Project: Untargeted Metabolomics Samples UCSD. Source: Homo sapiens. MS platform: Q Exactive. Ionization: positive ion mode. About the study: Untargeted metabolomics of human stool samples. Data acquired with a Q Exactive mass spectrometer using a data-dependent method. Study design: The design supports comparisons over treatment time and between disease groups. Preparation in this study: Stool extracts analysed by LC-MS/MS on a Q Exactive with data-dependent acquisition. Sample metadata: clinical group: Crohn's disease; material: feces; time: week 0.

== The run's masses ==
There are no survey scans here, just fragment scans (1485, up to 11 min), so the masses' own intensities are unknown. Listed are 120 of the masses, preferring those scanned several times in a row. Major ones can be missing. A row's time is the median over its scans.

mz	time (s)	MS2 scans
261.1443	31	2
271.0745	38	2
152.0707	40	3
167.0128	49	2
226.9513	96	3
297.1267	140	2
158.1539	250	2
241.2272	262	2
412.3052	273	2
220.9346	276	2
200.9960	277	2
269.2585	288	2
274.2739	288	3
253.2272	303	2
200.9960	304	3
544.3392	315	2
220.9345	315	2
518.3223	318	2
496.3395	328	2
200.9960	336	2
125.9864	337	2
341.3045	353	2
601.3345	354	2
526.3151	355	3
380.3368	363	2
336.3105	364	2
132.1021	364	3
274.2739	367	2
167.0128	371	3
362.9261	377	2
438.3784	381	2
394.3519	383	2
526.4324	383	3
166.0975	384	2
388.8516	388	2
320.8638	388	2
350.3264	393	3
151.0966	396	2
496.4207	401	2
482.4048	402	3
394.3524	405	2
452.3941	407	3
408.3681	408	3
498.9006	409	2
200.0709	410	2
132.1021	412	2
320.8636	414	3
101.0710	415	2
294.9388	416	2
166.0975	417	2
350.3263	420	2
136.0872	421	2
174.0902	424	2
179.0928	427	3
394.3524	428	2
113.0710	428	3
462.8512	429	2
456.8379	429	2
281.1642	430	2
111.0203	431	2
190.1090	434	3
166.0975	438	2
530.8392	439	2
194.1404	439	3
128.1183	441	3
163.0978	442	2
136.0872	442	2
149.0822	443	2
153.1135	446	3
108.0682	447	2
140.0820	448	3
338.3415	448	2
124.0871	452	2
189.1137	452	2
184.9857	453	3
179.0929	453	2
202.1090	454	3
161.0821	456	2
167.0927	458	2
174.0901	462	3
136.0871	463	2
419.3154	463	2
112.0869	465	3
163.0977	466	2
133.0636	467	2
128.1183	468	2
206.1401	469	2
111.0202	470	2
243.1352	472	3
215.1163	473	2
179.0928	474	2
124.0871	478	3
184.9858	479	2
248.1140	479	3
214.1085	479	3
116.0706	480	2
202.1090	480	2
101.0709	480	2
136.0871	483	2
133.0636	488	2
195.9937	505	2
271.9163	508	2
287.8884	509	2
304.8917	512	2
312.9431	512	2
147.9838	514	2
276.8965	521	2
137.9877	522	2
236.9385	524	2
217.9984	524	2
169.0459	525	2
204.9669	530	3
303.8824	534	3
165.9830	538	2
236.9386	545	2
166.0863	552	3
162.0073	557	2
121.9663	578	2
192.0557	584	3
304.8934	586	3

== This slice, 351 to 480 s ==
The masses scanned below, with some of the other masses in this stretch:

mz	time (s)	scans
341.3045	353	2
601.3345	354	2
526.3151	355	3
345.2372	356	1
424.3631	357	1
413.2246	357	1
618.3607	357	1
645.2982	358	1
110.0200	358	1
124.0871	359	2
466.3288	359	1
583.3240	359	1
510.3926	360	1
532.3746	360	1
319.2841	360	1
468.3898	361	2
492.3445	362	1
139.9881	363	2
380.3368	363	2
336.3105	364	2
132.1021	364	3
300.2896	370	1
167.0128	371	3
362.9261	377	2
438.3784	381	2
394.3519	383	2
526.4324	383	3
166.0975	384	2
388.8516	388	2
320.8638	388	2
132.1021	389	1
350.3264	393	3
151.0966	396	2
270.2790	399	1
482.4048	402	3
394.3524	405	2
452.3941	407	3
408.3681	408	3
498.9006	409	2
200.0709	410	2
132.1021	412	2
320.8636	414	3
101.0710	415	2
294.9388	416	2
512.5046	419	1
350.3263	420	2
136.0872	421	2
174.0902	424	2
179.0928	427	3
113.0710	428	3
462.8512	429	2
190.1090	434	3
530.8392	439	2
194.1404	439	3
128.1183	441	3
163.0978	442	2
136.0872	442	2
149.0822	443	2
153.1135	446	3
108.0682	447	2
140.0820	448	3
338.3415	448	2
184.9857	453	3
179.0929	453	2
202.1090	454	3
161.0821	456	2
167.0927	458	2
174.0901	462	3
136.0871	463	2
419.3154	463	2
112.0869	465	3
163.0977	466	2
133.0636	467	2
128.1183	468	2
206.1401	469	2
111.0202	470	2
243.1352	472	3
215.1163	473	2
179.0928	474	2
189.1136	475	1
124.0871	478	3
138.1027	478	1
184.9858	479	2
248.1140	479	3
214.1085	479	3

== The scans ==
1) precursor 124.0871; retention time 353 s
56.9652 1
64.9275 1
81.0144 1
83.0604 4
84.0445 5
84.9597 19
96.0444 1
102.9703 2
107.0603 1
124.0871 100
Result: Tentative composition C6H10N3+. This spectrum alone may not be enough to confirm it.

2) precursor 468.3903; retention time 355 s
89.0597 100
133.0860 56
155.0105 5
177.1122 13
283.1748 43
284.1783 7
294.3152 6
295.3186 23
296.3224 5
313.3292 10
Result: C24H54NO7+; most likely C24H50O7 as [M+NH4]+. No structure assigned. Estimated probability 0.89. Class: Organooxygen compounds.
Structure candidates for C24H50O7 [M+NH4]+, most likely first: 15% Hexaethylene glycol monododecyl ether, CCCCCCCCCCCCOCCOCCOCCOCCOCCOCCO | 5% CCCCCCCCCCC(C)OCCOCCOCCOCCOCCOCCO (in silico) | 4% CCCCCCCC(CCCC)OCCOCCOCCOCCOCCOCCO | 76% something else
Annotated peaks: m/z 283.1748 C12H27O7+

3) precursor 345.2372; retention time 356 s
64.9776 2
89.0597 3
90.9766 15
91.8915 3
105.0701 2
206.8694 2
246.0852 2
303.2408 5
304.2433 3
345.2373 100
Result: Small ions: 105.0701 C8H9+, 89.0597 C4H9O2+. Often a marker: 89.0597 (polyethylene glycol unit); isomers are possible.

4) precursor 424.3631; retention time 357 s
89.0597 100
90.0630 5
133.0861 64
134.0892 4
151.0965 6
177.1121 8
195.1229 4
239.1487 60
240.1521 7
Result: [M+NH4]+ of C22H46O6; probably Laureth-5, CCCCCCCCCCCCOCCOCCOCCOCCOCCO or a near isomer. Estimated probability 0.78.
Structure candidates for C22H46O6 [M+NH4]+, most likely first: 49% Laureth-5, CCCCCCCCCCCCOCCOCCOCCOCCOCCO | 17% CCCCCCCCCCC(C)OCCOCCOCCOCCOCCO | 9% CCCCCCCCCC(CC)OCCOCCOCCOCCOCCO | 4% CCCCCCCC(CCCC)OCCOCCOCCOCCOCCO | 21% something else
Annotated peaks: m/z 151.0965 C6H15O4+ | m/z 239.1487 C10H23O6+

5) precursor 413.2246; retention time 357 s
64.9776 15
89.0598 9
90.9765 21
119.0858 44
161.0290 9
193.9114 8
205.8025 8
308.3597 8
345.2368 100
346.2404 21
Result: Small ions: 119.0858 C9H11+, 89.0598 C4H9O2+. Tentative formulas, best first: C24H33N2O2S+, score 0.11.

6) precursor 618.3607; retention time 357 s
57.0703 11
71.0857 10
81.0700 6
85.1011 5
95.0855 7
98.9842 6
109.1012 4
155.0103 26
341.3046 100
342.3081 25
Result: Probably LPI 18:0, C27H53O12P, as [M+NH4]+. Estimated probability 0.79.
Annotated peaks: m/z 57.0703 C4H9+ | m/z 71.0857 C5H11+ | m/z 81.0700 C6H9+ | m/z 85.1011 C6H13+ | m/z 95.0855 C7H11+ | m/z 98.9842 H4O4P+ | m/z 109.1012 C8H13+ | m/z 155.0103 C3H8O5P+ | m/z 341.3046 C21H41O3+

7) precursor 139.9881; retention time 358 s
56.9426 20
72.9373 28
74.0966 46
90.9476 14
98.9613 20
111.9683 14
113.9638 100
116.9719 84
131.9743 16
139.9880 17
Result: Likely inorganic or metal-containing ion. Estimated probability 0.80.

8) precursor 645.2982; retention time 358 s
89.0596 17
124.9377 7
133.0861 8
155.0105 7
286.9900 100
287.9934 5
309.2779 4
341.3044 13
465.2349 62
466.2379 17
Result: Comes out with scan 6, and together they fit one molecule, C27H53O12P, as [M+NH4]+ there and [M+2Na-H]+ here. Without that clue: Losses from the precursor: C6H12O6 to 465.2349. Small ions: 133.0861 C6H13O3+, 89.0596 C4H9O2+. Often a marker: 89.0596 (polyethylene glycol unit); isomers are possible.

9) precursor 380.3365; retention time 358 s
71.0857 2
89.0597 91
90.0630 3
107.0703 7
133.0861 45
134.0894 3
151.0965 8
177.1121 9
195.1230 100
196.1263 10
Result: Tentatively 3,6,9,12-Tetraoxatetracosan-1-ol, CCCCCCCCCCCCOCCOCCOCCOCCO or a related isomer (C20H42O5, [M+NH4]+). Estimated probability 0.69.
Annotated peaks: m/z 107.0703 C4H11O3+ | m/z 151.0965 C6H15O4+ | m/z 195.1230 C8H19O5+

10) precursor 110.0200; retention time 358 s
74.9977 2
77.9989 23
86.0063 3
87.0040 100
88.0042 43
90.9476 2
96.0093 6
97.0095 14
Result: Likely inorganic or metal-containing ion. A better scan would help confirm this. Estimated probability 0.89.

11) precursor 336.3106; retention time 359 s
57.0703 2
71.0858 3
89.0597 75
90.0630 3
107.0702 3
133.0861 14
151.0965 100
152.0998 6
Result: [M+NH4]+ of C18H38O4; probably Triethylene Glycol Monododecyl Ether, CCCCCCCCCCCCOCCOCCOCCO or a near isomer. Estimated probability 0.78.
Annotated peaks: m/z 151.0965 C6H15O4+

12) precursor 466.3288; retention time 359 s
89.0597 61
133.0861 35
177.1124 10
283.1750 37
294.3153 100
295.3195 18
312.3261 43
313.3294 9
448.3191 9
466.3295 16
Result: A weak lead: LPE O-18:1, C23H48NO6P, [M+H]+. Estimated probability 0.62.
Annotated peaks: m/z 294.3153 C20H40N+ | m/z 312.3261 C20H42NO+ | m/z 448.3191 C23H47NO5P+ (loss of H2O) | m/z 466.3295 C23H49NO6P+ precursor

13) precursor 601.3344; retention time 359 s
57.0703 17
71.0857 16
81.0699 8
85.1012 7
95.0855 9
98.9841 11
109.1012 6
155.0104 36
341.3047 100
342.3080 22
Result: Comes out with scan 6, and the two masses fit one molecule, C27H53O12P, as [M+NH4]+ there and [M+H]+ here. Probably LPI 18:0, C27H53O12P, as [M+H]+. Estimated probability 0.73.
Annotated peaks: m/z 57.0703 C4H9+ | m/z 71.0857 C5H11+ | m/z 81.0699 C6H9+ | m/z 85.1012 C6H13+ | m/z 95.0855 C7H11+ | m/z 98.9841 H4O4P+ | m/z 109.1012 C8H13+ | m/z 155.0104 C3H8O5P+ | m/z 341.3047 C21H41O3+

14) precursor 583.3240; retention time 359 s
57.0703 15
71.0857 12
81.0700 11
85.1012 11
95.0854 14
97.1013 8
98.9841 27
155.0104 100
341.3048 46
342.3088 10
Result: Elutes with scan 6, and together they fit one molecule, C27H53O12P, as [M+NH4]+ there and [M+H-H2O]+ here. Probably LPI 18:0, C27H53O12P, as [M+H-H2O]+. Estimated probability 0.80.
Annotated peaks: m/z 57.0703 C4H9+ | m/z 71.0857 C5H11+ | m/z 81.0700 C6H9+ | m/z 85.1012 C6H13+ | m/z 95.0854 C7H11+ | m/z 97.1013 C7H13+ | m/z 98.9841 H4O4P+ | m/z 155.0104 C3H8O5P+ | m/z 341.3048 C21H41O3+

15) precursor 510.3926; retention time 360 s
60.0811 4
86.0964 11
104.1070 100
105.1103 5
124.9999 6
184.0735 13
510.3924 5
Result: C26H56NO6P, seen as [M+H]+: LPC O-18:0.
Annotated peaks: m/z 60.0811 C3H10N+ | m/z 86.0964 C5H12N+ | m/z 104.1070 C5H14NO+ | m/z 124.9999 C2H6O4P+ | m/z 184.0735 C5H15NO4P+ | m/z 510.3924 C26H57NO6P+ precursor

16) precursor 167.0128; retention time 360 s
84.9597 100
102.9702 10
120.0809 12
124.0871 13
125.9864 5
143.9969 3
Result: Reads as calcium adduct ion (CaC5H7N2O2+). Estimated probability 0.86.

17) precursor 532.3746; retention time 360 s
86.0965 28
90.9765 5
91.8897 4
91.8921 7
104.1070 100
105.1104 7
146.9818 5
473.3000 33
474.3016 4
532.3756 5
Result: Elutes with scan 15, and the two masses fit one molecule, C26H56NO6P, as [M+H]+ there and [M+Na]+ here. LPC O-18:0, C26H56NO6P, [M+Na]+ (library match).
Annotated peaks: m/z 86.0965 C5H12N+ | m/z 104.1070 C5H14NO+ | m/z 146.9818 C2H5NaO4P+ | m/z 473.3000 C23H47NaO6P+ (loss of C3H9N) | m/z 532.3756 C26H56NNaO6P+ precursor

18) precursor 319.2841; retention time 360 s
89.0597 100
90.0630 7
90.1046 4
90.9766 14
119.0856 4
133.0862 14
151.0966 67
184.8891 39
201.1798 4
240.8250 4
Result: Comes out with scan 11, and together they fit one molecule, C18H38O4, as [M+NH4]+ there and [M+H]+ here. Tentatively Triethylene Glycol Monododecyl Ether, CCCCCCCCCCCCOCCOCCOCCO or a related isomer (C18H38O4, [M+H]+). Estimated probability 0.67.
Annotated peaks: m/z 119.0856 C9H11+ | m/z 151.0966 C6H15O4+

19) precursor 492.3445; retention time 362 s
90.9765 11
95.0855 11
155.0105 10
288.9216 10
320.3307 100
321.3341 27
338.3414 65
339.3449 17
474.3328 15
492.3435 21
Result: [M+H]+ of LPE O-20:2, C25H50NO6P. Estimated probability 0.91.
Annotated peaks: m/z 95.0855 C7H11+ | m/z 155.0105 C3H8O5P+ | m/z 320.3307 C22H42N+ | m/z 338.3414 C22H44NO+ | m/z 492.3435 C25H51NO6P+ precursor

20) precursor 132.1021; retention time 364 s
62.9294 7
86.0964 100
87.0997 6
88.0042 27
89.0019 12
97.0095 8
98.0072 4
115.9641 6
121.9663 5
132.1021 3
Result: C6H14NO2+; most likely C6H13NO2 as [M+H]+. No structure assigned. Estimated probability 0.98.
Structure candidates for C6H13NO2 [M+H]+, most likely first: 13% Leucine, CC(C)CC(N)C(=O)O | 6% Isoleucine, CCC(C)C(N)C(=O)O | 4% Norleucine, CCCCC(N)C(=O)O | 77% something else
Annotated peaks: m/z 86.0964 C5H12N+ (loss of CH2O2) | m/z 132.1021 C6H14NO2+ precursor

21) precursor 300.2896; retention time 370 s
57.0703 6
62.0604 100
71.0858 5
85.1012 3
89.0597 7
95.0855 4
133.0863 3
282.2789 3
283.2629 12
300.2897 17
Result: Putatively Palmitoylethanolamide (C18H37NO2, [M+H]+): CCCCCCCCCCCCCCCC(=O)NCCO Shorthand NAE 16:0. Branching and double-bond position are not determined by this spectrum.
Annotated peaks: m/z 57.0703 C4H9+ | m/z 62.0604 C2H8NO+ | m/z 71.0858 C5H11+ | m/z 85.1012 C6H13+ | m/z 95.0855 C7H11+ | m/z 282.2789 C18H36NO+ (loss of H2O) | m/z 283.2629 C18H35O2+ (loss of NH3) | m/z 300.2897 C18H38NO2+ precursor

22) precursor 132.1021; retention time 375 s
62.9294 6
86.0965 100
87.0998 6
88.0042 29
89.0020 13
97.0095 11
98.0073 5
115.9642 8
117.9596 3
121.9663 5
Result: C6H14NO2+; most likely C6H13NO2 as [M+H]+. No structure assigned. Estimated probability 0.99.
Structure candidates for C6H13NO2 [M+H]+, most likely first: 13% Leucine, CC(C)CC(N)C(=O)O | 6% Isoleucine, CCC(C)C(N)C(=O)O | 4% Norleucine, CCCCC(N)C(=O)O | 77% something else
Annotated peaks: m/z 86.0965 C5H12N+ (loss of CH2O2)

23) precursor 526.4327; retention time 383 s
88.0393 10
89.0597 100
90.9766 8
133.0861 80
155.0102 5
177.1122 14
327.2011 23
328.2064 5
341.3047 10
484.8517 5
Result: C27H60NO8+; most likely C27H56O8 as [M+NH4]+. No structure assigned. Estimated probability 0.95. Class: Organooxygen compounds.
Structure candidates for C27H56O8 [M+NH4]+, most likely first: 19% CCCCCCCCCCCCCOCCOCCOCCOCCOCCOCCOCCO | 10% CCCCCCCCCCCC(C)OCCOCCOCCOCCOCCOCCOCCO (in silico) | 71% something else
Annotated peaks: m/z 327.2011 C14H31O8+

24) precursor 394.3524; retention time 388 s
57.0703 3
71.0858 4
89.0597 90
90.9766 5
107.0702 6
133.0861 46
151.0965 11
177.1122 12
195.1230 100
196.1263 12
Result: C21H48NO5+; most likely C21H44O5 as [M+NH4]+. No structure assigned. Estimated probability 0.98. Class: Organooxygen compounds.
Structure candidates for C21H44O5 [M+NH4]+, most likely first: 13% 2-[2-[2-(2-tridecoxyethoxy)ethoxy]ethoxy]ethanol, CCCCCCCCCCCCCOCCOCCOCCOCCO | 6% 2-[2-[2-(2-tridecan-7-yloxyethoxy)ethoxy]ethoxy]ethanol, CCCCCCC(CCCCCC)OCCOCCOCCOCCO | 4% CCCCCCCCCCCC(C)OCCOCCOCCOCCO (in silico) | 77% something else
Annotated peaks: m/z 107.0702 C4H11O3+ | m/z 151.0965 C6H15O4+ | m/z 195.1230 C8H19O5+

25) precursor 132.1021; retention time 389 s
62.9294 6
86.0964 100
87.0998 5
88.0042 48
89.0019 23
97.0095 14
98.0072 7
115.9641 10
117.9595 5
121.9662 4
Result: C6H14NO2+; most likely C6H13NO2 as [M+H]+. No structure assigned. Estimated probability 0.99.
Structure candidates for C6H13NO2 [M+H]+, most likely first: 13% Leucine, CC(C)CC(N)C(=O)O | 6% Isoleucine, CCC(C)C(N)C(=O)O | 4% Norleucine, CCCCC(N)C(=O)O | 77% something else
Annotated peaks: m/z 86.0964 C5H12N+ (loss of CH2O2)

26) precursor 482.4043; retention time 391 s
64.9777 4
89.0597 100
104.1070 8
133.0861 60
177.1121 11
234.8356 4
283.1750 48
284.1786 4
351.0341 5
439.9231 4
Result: C25H56NO7+; most likely C25H52O7 as [M+NH4]+. No structure assigned. Estimated probability 0.92. Class: Organooxygen compounds.
Structure candidates for C25H52O7 [M+NH4]+, most likely first: 28% CCCCCCCCCCCCCOCCOCCOCCOCCOCCOCCO | 6% CCCCCCCCCCCC(C)OCCOCCOCCOCCOCCOCCO (in silico) | 66% something else
Annotated peaks: m/z 283.1750 C12H27O7+

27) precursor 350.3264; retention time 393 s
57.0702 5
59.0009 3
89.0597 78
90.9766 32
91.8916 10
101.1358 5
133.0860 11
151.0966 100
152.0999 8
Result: C19H44NO4+; most likely C19H40O4 as [M+NH4]+. No structure assigned. Estimated probability 0.94. Class: Organooxygen compounds.
Structure candidates for C19H40O4 [M+NH4]+, most likely first: 50% 2-[2-(2-tridecoxyethoxy)ethoxy]ethanol, CCCCCCCCCCCCCOCCOCCOCCO | 9% 2-[2-(2-tridecan-2-yloxyethoxy)ethoxy]ethanol, CCCCCCCCCCCC(C)OCCOCCOCCO | 41% something else
Annotated peaks: m/z 57.0702 C4H9+ | m/z 151.0966 C6H15O4+

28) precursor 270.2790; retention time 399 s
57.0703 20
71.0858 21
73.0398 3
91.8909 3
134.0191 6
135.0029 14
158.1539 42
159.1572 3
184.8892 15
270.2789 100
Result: C17H36NO+; most likely C17H35NO as [M+H]+. No structure assigned. Estimated probability 0.95.
Structure candidates for C17H35NO [M+H]+, most likely first: 14% N-octylnonanamide, CCCCCCCCNC(=O)CCCCCCCC | 12% N,N-bis(2-ethylhexyl)formamide, CCCCC(CC)CN(C=O)CC(CC)CCCC | 4% N,N-dioctylformamide, CCCCCCCCN(C=O)CCCCCCCC | 4% 7-methyl-N-octyloctanamide, CCCCCCCCNC(=O)CCCCCC(C)C | 66% something else
Annotated peaks: m/z 57.0703 C4H9+ | m/z 71.0858 C5H11+ | m/z 158.1539 C9H20NO+ | m/z 270.2789 C17H36NO+ precursor

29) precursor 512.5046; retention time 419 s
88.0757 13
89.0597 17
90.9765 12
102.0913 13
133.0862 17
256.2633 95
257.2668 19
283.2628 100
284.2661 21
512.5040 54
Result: Composition C32H66NO3+; not identified further. Estimated probability 0.99.
Structure candidates for C32H65NO3 [M+H]+, most likely first: 11% 2-[dodecyl(2-hydroxyethyl)amino]ethyl hexadecanoate, CCCCCCCCCCCCCCCC(=O)OCCN(CCO)CCCCCCCCCCCC | 89% something else
Annotated peaks: m/z 88.0757 C4H10NO+ | m/z 102.0913 C5H12NO+ | m/z 256.2633 C16H34NO+ | m/z 283.2628 C18H35O2+ | m/z 512.5040 C32H66NO3+ precursor

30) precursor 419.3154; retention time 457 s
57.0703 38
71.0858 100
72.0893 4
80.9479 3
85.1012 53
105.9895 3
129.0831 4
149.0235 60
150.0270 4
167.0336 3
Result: Formula only (level 4): C26H42O4, [M+H]+.
Annotated peaks: m/z 57.0703 C4H9+ | m/z 71.0858 C5H11+ | m/z 85.1012 C6H13+ | m/z 149.0235 C8H5O3+

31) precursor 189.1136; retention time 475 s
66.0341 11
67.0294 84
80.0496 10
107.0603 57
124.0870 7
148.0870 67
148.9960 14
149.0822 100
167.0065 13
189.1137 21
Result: Tentative composition C10H13N4+. Estimated probability 0.69.
Annotated peaks: m/z 66.0341 C4H4N+ | m/z 67.0294 C3H3N2+ | m/z 80.0496 C5H6N+ | m/z 107.0603 C6H7N2+ (loss of C4H6N2) | m/z 124.0870 C6H10N3+ (loss of C4H3N) | m/z 148.0870 C8H10N3+ (loss of C2H3N) | m/z 149.0822 C7H9N4+ (loss of C3H4) | m/z 189.1137 C10H13N4+ precursor

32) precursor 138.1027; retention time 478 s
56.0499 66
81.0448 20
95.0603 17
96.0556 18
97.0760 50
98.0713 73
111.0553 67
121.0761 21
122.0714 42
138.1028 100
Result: Composition C7H12N3+; not identified further. Estimated probability 0.96.
Annotated peaks: m/z 56.0499 C3H6N+ (loss of C4H6N2) | m/z 81.0448 C4H5N2+ (loss of C3H7N) | m/z 95.0603 C5H7N2+ (loss of C2H5N) | m/z 96.0556 C4H6N3+ (loss of C3H6) | m/z 97.0760 C5H9N2+ (loss of C2H3N) | m/z 98.0713 C4H8N3+ (loss of C3H4) | m/z 121.0761 C7H9N2+ (loss of NH3) | m/z 122.0714 C6H8N3+ (loss of CH4) | m/z 138.1028 C7H12N3+ precursor

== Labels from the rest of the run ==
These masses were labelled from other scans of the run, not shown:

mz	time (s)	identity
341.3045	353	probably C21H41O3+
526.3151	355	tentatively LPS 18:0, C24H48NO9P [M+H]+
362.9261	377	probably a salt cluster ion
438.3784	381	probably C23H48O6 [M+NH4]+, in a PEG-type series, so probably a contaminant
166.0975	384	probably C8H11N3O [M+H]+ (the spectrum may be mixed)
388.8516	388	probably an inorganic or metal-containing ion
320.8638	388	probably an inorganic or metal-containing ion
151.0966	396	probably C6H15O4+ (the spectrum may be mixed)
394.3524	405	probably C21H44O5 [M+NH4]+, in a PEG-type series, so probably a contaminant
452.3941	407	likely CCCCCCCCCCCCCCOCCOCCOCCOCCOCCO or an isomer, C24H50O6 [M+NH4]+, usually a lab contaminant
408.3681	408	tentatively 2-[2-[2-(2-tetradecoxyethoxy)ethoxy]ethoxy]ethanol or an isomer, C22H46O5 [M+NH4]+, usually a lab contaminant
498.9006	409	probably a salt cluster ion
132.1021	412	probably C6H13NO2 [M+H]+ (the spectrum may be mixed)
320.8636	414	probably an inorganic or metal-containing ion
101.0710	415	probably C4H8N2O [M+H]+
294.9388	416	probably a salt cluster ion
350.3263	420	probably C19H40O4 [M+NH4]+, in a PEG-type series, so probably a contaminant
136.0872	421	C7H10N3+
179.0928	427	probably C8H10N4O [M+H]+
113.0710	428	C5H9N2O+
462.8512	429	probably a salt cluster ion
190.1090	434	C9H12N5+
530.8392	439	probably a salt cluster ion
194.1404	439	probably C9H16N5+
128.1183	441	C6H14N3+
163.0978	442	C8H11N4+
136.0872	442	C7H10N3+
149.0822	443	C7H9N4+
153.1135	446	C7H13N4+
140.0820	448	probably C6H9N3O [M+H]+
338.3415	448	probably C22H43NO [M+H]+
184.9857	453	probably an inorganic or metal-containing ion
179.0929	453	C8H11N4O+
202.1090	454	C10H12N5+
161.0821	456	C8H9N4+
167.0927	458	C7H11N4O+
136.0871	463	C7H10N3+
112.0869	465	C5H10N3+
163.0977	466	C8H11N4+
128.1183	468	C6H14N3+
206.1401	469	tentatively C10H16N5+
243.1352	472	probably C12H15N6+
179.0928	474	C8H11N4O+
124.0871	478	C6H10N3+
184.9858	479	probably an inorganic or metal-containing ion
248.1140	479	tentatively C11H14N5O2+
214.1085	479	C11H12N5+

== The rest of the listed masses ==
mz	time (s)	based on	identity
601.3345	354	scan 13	likely LPI 18:0, C27H53O12P [M+H]+
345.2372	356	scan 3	unlabelled
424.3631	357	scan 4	likely Laureth-5 or an isomer, C22H46O6 [M+NH4]+, usually a lab contaminant
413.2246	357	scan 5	unlabelled
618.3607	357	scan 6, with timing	probably [M+NH4]+ of the molecule that gives 601.3345 (likely LPI 18:0)
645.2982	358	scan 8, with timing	probably [M+2Na-H]+ of the molecule that gives 601.3345 (likely LPI 18:0)
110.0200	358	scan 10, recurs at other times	probably an inorganic or metal-containing ion (perhaps background, or a peak's tail)
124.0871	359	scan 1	tentatively C6H10N3+
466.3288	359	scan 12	tentatively LPE O-18:1, C23H48NO6P [M+H]+
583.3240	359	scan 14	likely LPI 18:0, C27H53O12P [M+H-H2O]+
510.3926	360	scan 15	putatively LPC O-18:0, C26H56NO6P [M+H]+
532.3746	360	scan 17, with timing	probably [M+Na]+ of the molecule that gives 510.3926 (putatively LPC O-18:0)
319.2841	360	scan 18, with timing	probably [M+H]+ of the molecule that gives 336.3105 (likely Triethylene Glycol Monododecyl Ether or an isomer), usually a lab contaminant
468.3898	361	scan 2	probably C24H50O7 [M+NH4]+, in a PEG-type series, so probably a contaminant
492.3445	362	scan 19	LPE O-20:2, C25H50NO6P [M+H]+
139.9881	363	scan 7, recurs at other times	probably an inorganic or metal-containing ion (perhaps background, or a peak's tail)
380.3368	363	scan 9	tentatively 3,6,9,12-Tetraoxatetracosan-1-ol or an isomer, C20H42O5 [M+NH4]+, usually a lab contaminant
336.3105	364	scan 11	likely Triethylene Glycol Monododecyl Ether or an isomer, C18H38O4 [M+NH4]+, usually a lab contaminant
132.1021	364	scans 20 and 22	probably C6H13NO2 [M+H]+
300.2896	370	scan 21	putatively Palmitoylethanolamide or an isomer, C18H37NO2 [M+H]+
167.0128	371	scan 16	probably a calcium adduct ion
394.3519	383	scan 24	probably C21H44O5 [M+NH4]+, in a PEG-type series, so probably a contaminant
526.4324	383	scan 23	probably C27H56O8 [M+NH4]+, in a PEG-type series, so probably a contaminant
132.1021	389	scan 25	probably C6H13NO2 [M+H]+
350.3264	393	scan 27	probably C19H40O4 [M+NH4]+, in a PEG-type series, so probably a contaminant
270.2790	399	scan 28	probably C17H35NO [M+H]+
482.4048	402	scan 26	probably C25H52O7 [M+NH4]+, in a PEG-type series, so probably a contaminant
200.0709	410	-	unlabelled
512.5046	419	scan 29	C32H66NO3+
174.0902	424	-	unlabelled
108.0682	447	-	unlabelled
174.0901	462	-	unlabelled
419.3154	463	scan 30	probably C26H42O4 [M+H]+
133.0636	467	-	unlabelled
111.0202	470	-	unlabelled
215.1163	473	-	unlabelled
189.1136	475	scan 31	tentatively C10H13N4+
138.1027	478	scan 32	C7H12N3+

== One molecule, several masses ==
- At 354 s, 3 masses probably come from one molecule, likely LPI 18:0 (C27H53O12P): 601.3345 [M+H]+, 618.3607 [M+NH4]+ and 645.2982 [M+2Na-H]+.
- At 360 s, 2 masses probably come from one molecule, putatively LPC O-18:0 (C26H56NO6P): 510.3926 [M+H]+ and 532.3746 [M+Na]+.
- At 364 s, 2 masses probably come from one molecule, likely Triethylene Glycol Monododecyl Ether or an isomer (C18H38O4), usually a lab contaminant: 336.3105 [M+NH4]+ and 319.2841 [M+H]+.